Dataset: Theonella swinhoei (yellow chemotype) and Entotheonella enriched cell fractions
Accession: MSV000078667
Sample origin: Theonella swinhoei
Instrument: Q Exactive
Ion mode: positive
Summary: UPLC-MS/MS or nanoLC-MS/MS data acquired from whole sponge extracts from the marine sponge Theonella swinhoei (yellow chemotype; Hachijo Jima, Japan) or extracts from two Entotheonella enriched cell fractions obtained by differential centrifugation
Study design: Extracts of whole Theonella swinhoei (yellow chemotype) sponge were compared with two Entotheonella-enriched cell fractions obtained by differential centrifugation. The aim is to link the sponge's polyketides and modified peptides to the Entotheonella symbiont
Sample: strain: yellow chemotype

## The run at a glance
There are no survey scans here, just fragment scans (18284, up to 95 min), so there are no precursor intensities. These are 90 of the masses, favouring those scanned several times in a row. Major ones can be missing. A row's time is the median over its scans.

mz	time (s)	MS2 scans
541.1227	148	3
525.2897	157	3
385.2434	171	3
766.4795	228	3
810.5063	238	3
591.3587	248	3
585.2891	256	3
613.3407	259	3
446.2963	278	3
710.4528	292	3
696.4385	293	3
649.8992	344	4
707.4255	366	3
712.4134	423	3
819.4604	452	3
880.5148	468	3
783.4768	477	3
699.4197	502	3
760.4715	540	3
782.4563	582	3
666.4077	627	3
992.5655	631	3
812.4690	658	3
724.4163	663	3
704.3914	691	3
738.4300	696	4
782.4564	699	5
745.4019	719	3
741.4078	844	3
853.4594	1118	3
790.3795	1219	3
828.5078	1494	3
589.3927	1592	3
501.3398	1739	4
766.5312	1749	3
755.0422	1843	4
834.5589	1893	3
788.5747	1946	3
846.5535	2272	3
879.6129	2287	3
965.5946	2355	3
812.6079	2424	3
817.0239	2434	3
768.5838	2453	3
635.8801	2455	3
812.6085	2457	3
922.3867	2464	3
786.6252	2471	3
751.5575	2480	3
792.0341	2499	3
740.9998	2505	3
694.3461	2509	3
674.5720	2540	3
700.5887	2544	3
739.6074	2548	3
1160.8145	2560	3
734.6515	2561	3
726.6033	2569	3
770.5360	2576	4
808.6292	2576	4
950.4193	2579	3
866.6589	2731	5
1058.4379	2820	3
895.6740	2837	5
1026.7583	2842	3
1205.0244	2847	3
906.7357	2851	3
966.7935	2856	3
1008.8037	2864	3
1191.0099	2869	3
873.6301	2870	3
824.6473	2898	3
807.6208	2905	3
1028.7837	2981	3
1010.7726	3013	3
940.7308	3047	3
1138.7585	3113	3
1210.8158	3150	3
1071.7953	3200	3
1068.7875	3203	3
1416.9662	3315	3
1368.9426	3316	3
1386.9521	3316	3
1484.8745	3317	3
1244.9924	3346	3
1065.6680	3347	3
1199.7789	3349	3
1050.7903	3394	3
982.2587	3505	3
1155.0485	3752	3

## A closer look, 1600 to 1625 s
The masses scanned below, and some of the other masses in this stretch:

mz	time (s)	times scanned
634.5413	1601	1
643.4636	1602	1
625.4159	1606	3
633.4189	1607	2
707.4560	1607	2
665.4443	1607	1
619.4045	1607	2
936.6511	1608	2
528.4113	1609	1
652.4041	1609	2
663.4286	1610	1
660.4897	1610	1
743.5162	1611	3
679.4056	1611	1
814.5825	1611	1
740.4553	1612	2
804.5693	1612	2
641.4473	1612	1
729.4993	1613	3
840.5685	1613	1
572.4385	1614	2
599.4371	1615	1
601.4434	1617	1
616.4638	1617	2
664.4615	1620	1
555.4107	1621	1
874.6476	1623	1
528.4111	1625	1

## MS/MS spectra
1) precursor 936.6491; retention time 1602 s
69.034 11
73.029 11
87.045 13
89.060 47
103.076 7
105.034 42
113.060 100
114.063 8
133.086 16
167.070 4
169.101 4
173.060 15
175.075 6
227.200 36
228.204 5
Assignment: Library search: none. No confident formula. Low-mass fragments fit 89.060 C4H9O2+, 87.045 C4H7O2+, 73.029 C3H5O2+. Often a marker: 89.060 (polyethylene glycol unit); isomers are possible.

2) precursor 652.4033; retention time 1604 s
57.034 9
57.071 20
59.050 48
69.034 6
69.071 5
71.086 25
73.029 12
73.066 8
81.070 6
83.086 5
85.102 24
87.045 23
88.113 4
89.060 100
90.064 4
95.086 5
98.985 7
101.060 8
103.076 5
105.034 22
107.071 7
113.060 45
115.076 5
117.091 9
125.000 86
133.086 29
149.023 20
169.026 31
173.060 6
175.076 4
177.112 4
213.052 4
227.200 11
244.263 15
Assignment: Tentative composition C30H63KNO11+. Another ion of the same compound would help confirm this.
Annotated peaks:
- m/z 57.034 C3H5O+
- m/z 57.071 C4H9+
- m/z 59.050 C3H7O+
- m/z 69.034 C4H5O+
- m/z 69.071 C5H9+
- m/z 71.086 C5H11+
- m/z 73.029 C3H5O2+
- m/z 73.066 C4H9O+
- m/z 81.070 C6H9+
- m/z 83.086 C6H11+
- m/z 85.102 C6H13+
- m/z 87.045 C4H7O2+
- m/z 88.113 C5H14N+
- m/z 89.060 C4H9O2+
- m/z 95.086 C7H11+
- m/z 98.985 C2H4KO2+
- m/z 101.060 C5H9O2+
- m/z 103.076 C5H11O2+
- m/z 105.034 C7H5O+
- m/z 107.071 C4H11O3+
- m/z 113.060 C6H9O2+
- m/z 115.076 C6H11O2+
- m/z 117.091 C6H13O2+
- m/z 125.000 C4H6KO2+
- m/z 169.026 C6H10KO3+
- m/z 175.076 C11H11O2+
- m/z 177.112 C8H17O4+
- m/z 213.052 C8H14KO4+
- m/z 227.200 C14H27O2+
- m/z 244.263 C15H34NO+

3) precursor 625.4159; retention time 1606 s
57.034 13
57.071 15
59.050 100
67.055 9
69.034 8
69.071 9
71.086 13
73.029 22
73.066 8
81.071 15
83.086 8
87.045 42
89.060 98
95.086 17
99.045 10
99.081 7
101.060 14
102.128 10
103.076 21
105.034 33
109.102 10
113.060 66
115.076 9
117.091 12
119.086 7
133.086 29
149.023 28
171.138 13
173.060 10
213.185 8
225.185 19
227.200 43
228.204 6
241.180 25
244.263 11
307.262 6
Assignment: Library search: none. No confident formula. Low-mass fragments fit 102.128 C6H16N+, 89.060 C4H9O2+, 87.045 C4H7O2+, 83.086 C6H11+, 81.071 C6H9+, 73.029 C3H5O2+, 71.086 C5H11+, 69.071 C5H9+, 67.055 C5H7+, 59.050 C3H7O+, 57.071 C4H9+, 57.034 C3H5O+. Often a marker: 89.060 (polyethylene glycol unit); isomers are possible.

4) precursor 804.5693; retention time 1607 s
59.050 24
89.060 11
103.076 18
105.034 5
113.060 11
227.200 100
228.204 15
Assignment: Likely CCCCCCCCCCCC(=O)OCCOCCOCCOCCOCCOCCOCCOCCOCCOCCOCCOCCOCCOC or a close isomer (C39H78O15, [M+NH4]+).
Annotated peaks:
- m/z 59.050 C3H7O+
- m/z 89.060 C4H9O2+
- m/z 103.076 C5H11O2+
- m/z 105.034 C7H5O+
- m/z 113.060 C6H9O2+
- m/z 227.200 C14H27O2+

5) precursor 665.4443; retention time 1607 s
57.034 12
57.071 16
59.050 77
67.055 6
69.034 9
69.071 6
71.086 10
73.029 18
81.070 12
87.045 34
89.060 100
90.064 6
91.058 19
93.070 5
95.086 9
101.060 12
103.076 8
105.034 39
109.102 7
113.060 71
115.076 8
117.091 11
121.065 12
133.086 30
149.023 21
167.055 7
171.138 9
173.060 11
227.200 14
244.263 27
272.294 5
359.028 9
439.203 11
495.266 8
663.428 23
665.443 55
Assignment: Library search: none. No confident formula. Low-mass fragments fit 89.060 C4H9O2+, 87.045 C4H7O2+, 81.070 C6H9+, 73.029 C3H5O2+, 71.086 C5H11+, 69.071 C5H9+, 67.055 C5H7+, 59.050 C3H7O+, 57.071 C4H9+, 57.034 C3H5O+. Often a marker: 89.060 (polyethylene glycol unit); isomers are possible.

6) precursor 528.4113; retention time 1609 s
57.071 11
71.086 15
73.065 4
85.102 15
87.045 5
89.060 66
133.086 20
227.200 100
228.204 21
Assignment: [M+NH4]+ of C26H54O9; a weak lead is CCCCCCCCCCOCCOCCOCCOCCOCCOCCOCCOCCO or something close to it.
Annotated peaks:
- m/z 57.071 C4H9+
- m/z 71.086 C5H11+
- m/z 73.065 C4H9O+
- m/z 85.102 C6H13+
- m/z 87.045 C4H7O2+
- m/z 89.060 C4H9O2+
- m/z 227.200 C14H27O2+

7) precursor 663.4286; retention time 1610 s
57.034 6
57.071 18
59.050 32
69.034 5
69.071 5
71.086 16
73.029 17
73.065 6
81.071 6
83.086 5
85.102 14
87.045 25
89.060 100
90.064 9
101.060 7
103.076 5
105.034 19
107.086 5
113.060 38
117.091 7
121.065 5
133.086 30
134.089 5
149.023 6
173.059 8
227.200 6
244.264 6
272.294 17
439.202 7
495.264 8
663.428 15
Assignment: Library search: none. No confident formula. Low-mass fragments fit 89.060 C4H9O2+, 87.045 C4H7O2+, 85.102 C6H13+, 81.071 C6H9+, 73.029 C3H5O2+, 71.086 C5H11+, 69.071 C5H9+, 59.050 C3H7O+, 57.071 C4H9+, 57.034 C3H5O+. Often a marker: 89.060 (polyethylene glycol unit); isomers are possible.

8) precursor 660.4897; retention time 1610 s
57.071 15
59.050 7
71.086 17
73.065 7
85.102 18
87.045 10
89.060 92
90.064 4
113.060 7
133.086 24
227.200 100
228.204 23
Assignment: Tentative composition C32H70NO12+. The call may need more than this one scan.
Annotated peaks:
- m/z 57.071 C4H9+
- m/z 59.050 C3H7O+
- m/z 71.086 C5H11+
- m/z 73.065 C4H9O+
- m/z 85.102 C6H13+
- m/z 87.045 C4H7O2+
- m/z 89.060 C4H9O2+
- m/z 113.060 C6H9O2+
- m/z 227.200 C14H27O2+

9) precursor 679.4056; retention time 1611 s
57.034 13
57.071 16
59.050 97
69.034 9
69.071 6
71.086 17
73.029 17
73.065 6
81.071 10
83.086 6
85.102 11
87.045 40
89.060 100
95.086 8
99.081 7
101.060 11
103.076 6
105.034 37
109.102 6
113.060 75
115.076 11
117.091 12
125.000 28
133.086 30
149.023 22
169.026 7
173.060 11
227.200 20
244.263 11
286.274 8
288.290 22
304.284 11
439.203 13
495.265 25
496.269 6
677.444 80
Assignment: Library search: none. No confident formula. Low-mass fragments fit 89.060 C4H9O2+, 87.045 C4H7O2+, 85.102 C6H13+, 83.086 C6H11+, 81.071 C6H9+, 73.029 C3H5O2+, 71.086 C5H11+, 69.071 C5H9+, 59.050 C3H7O+, 57.071 C4H9+, 57.034 C3H5O+. Often a marker: 89.060 (polyethylene glycol unit); isomers are possible.

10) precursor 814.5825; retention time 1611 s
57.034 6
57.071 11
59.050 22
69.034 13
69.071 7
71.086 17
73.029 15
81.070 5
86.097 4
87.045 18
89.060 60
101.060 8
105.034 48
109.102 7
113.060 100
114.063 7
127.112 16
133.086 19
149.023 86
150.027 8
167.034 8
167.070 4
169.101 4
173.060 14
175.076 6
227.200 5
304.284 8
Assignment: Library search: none. No confident formula. Low-mass fragments fit 89.060 C4H9O2+, 87.045 C4H7O2+, 81.070 C6H9+, 73.029 C3H5O2+, 71.086 C5H11+, 69.071 C5H9+, 59.050 C3H7O+, 57.071 C4H9+, 57.034 C3H5O+. Often a marker: 89.060 (polyethylene glycol unit); isomers are possible.

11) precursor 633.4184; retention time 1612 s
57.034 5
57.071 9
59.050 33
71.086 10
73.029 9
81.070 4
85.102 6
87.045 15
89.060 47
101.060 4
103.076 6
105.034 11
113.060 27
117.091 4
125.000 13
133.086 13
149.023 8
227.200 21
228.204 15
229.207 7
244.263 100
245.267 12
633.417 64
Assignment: Composition C31H62NaO11+; not identified further. Another ion of the same compound would help confirm this.
Annotated peaks:
- m/z 57.034 C3H5O+
- m/z 57.071 C4H9+
- m/z 59.050 C3H7O+
- m/z 71.086 C5H11+
- m/z 73.029 C3H5O2+
- m/z 81.070 C6H9+
- m/z 85.102 C6H13+
- m/z 87.045 C4H7O2+
- m/z 89.060 C4H9O2+
- m/z 101.060 C5H9O2+
- m/z 103.076 C5H11O2+
- m/z 105.034 C7H5O+
- m/z 113.060 C6H9O2+
- m/z 117.091 C6H13O2+
- m/z 227.200 C14H27O2+
- m/z 633.417 C31H62NaO11+ precursor

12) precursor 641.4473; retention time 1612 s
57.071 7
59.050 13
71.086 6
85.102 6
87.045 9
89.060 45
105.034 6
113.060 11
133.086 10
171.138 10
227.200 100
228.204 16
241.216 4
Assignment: Tentative composition C32H65O12+.
Candidates for C32H64O12 [M+H]+, with the chance of each:
- CCCCCCCCCCCC(=O)OCCOCCOCCOCCOCCOCCOCCOCCOCCOCCO: 21%
- something else: 79%
Annotated peaks:
- m/z 57.071 C4H9+
- m/z 59.050 C3H7O+
- m/z 71.086 C5H11+
- m/z 85.102 C6H13+
- m/z 87.045 C4H7O2+
- m/z 89.060 C4H9O2+
- m/z 105.034 C7H5O+
- m/z 113.060 C6H9O2+
- m/z 171.138 C10H19O2+
- m/z 227.200 C14H27O2+
- m/z 241.216 C15H29O2+

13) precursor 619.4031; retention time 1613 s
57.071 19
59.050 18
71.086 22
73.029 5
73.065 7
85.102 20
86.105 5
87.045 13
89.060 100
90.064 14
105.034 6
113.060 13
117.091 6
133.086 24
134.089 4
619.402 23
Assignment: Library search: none. Tentative formulas, best first: C32H59O11+, score 0.12. Low-mass fragments fit 89.060 C4H9O2+, 87.045 C4H7O2+, 85.102 C6H13+, 71.086 C5H11+, 59.050 C3H7O+, 57.071 C4H9+. Often a marker: 89.060 (polyethylene glycol unit); isomers are possible.

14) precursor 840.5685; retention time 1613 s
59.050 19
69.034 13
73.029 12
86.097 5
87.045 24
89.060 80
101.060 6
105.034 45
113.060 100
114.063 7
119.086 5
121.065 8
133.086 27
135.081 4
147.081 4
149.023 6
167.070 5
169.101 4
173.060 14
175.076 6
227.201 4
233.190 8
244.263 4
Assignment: Tentative composition C46H83NO10P+. The call may need more than this one scan.
Annotated peaks:
- m/z 59.050 C3H7O+
- m/z 69.034 C4H5O+
- m/z 73.029 C3H5O2+
- m/z 86.097 C5H12N+
- m/z 87.045 C4H7O2+
- m/z 101.060 C5H9O2+
- m/z 105.034 C7H5O+
- m/z 113.060 C6H9O2+
- m/z 119.086 C9H11+
- m/z 121.065 C8H9O+
- m/z 135.081 C9H11O+
- m/z 147.081 C10H11O+
- m/z 167.070 C9H11O3+
- m/z 175.076 C11H11O2+
- m/z 227.201 C14H27O2+
- m/z 233.190 C16H25O+
- m/z 244.263 C15H34NO+

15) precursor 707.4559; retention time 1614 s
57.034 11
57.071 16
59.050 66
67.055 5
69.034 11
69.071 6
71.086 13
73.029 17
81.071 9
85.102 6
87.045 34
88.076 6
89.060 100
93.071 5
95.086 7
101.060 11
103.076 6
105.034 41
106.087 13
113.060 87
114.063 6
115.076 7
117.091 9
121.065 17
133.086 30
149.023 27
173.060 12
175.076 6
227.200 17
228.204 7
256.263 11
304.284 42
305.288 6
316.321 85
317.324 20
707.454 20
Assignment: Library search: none. No confident formula. Low-mass fragments fit 106.087 C4H12NO2+, 93.071 C7H9+, 89.060 C4H9O2+, 88.076 C4H10NO+, 87.045 C4H7O2+, 85.102 C6H13+, 81.071 C6H9+, 73.029 C3H5O2+, 71.086 C5H11+, 69.071 C5H9+, 67.055 C5H7+, 59.050 C3H7O+, 57.071 C4H9+, 57.034 C3H5O+. Often a marker: 89.060 (polyethylene glycol unit); isomers are possible.

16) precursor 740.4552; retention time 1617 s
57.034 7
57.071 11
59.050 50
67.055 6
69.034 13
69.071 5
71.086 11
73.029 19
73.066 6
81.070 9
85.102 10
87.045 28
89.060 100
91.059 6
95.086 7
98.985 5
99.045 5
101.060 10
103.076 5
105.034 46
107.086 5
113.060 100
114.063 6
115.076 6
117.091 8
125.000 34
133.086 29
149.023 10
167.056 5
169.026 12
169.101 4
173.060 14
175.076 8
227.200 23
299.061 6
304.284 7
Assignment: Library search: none. Tentative formulas, best first: C37H67NNaO12+, score 0.08. Low-mass fragments fit 89.060 C4H9O2+, 87.045 C4H7O2+, 85.102 C6H13+, 81.070 C6H9+, 73.029 C3H5O2+, 71.086 C5H11+, 69.071 C5H9+, 67.055 C5H7+, 59.050 C3H7O+, 57.071 C4H9+, 57.034 C3H5O+. Often a marker: 89.060 (polyethylene glycol unit); isomers are possible.

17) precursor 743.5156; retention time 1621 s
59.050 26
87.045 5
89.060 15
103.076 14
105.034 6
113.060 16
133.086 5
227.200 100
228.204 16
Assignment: [M+H]+ of C37H74O14; a weak lead is CCCCCCCCCCCC(=O)OCCOCCOCCOCCOCCOCCOCCOCCOCCOCCOCCOCCOC or something close to it.
Annotated peaks:
- m/z 59.050 C3H7O+
- m/z 87.045 C4H7O2+
- m/z 89.060 C4H9O2+
- m/z 103.076 C5H11O2+
- m/z 105.034 C7H5O+
- m/z 113.060 C6H9O2+
- m/z 227.200 C14H27O2+

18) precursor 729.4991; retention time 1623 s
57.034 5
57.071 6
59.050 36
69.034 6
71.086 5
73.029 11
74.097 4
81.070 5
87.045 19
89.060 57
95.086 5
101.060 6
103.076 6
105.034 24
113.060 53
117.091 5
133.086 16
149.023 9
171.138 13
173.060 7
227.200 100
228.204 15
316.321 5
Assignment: [M+H]+ of C36H72O14; a weak lead is CCCCCCCCCCCC(=O)OCCOCCOCCOCCOCCOCCOCCOCCOCCOCCOCCOCCO or something close to it.
Candidates for C36H72O14 [M+H]+, with the chance of each:
- CCCCCCCCCCCC(=O)OCCOCCOCCOCCOCCOCCOCCOCCOCCOCCOCCOCCO: 37%
- something else: 63%
Annotated peaks:
- m/z 57.034 C3H5O+
- m/z 57.071 C4H9+
- m/z 59.050 C3H7O+
- m/z 69.034 C4H5O+
- m/z 71.086 C5H11+
- m/z 73.029 C3H5O2+
- m/z 81.070 C6H9+
- m/z 87.045 C4H7O2+
- m/z 89.060 C4H9O2+
- m/z 95.086 C7H11+
- m/z 101.060 C5H9O2+
- m/z 103.076 C5H11O2+
- m/z 105.034 C7H5O+
- m/z 113.060 C6H9O2+
- m/z 117.091 C6H13O2+
- m/z 171.138 C10H19O2+
- m/z 227.200 C14H27O2+

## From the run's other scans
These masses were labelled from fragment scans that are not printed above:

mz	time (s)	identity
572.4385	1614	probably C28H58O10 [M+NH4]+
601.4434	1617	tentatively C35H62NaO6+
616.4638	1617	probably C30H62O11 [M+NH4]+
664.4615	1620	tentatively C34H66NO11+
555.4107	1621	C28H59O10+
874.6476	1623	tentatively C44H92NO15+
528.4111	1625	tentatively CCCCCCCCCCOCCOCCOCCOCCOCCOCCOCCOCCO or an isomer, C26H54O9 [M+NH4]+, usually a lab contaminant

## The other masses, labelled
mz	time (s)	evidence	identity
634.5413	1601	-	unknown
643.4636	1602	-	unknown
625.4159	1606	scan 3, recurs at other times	unknown (perhaps background, or a peak's tail)
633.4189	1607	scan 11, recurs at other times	probably C31H62NaO11+ (perhaps background, or a peak's tail)
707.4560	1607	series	likely a PEG-type polymer or detergent, one of a series with steps of C2H4O
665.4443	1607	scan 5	unknown
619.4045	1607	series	likely a PEG-type polymer or detergent, one of a series with steps of C2H4O
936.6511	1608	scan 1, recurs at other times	unknown (perhaps background, or a peak's tail)
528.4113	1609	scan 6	tentatively CCCCCCCCCCOCCOCCOCCOCCOCCOCCOCCOCCO or an isomer, C26H54O9 [M+NH4]+, usually a lab contaminant
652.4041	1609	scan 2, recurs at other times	tentatively C30H63KNO11+ (perhaps background, or a peak's tail)
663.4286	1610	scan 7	unknown
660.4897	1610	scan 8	tentatively C32H70NO12+
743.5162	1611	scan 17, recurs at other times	tentatively CCCCCCCCCCCC(=O)OCCOCCOCCOCCOCCOCCOCCOCCOCCOCCOCCOCCOC or an isomer, C37H74O14 [M+H]+, usually a lab contaminant (perhaps background, or a peak's tail)
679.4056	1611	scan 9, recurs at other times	unknown (perhaps background, or a peak's tail)
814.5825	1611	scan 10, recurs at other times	unknown (perhaps background, or a peak's tail)
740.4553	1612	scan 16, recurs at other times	unknown (perhaps background, or a peak's tail)
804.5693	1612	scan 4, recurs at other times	likely CCCCCCCCCCCC(=O)OCCOCCOCCOCCOCCOCCOCCOCCOCCOCCOCCOCCOCCOC or an isomer, C39H78O15 [M+NH4]+, usually a lab contaminant (perhaps background, or a peak's tail)
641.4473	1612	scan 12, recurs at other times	tentatively C32H65O12+ (perhaps background, or a peak's tail)
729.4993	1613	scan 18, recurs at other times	tentatively CCCCCCCCCCCC(=O)OCCOCCOCCOCCOCCOCCOCCOCCOCCOCCOCCOCCO or an isomer, C36H72O14 [M+H]+, usually a lab contaminant (perhaps background, or a peak's tail)
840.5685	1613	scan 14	tentatively C46H83NO10P+
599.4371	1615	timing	probably [M+H]+ of the molecule that gives 616.4638 (C30H62O11)

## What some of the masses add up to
- At 1617 s, 2 masses probably come from one molecule, C30H62O11: 616.4638 [M+NH4]+ and 599.4371 [M+H]+.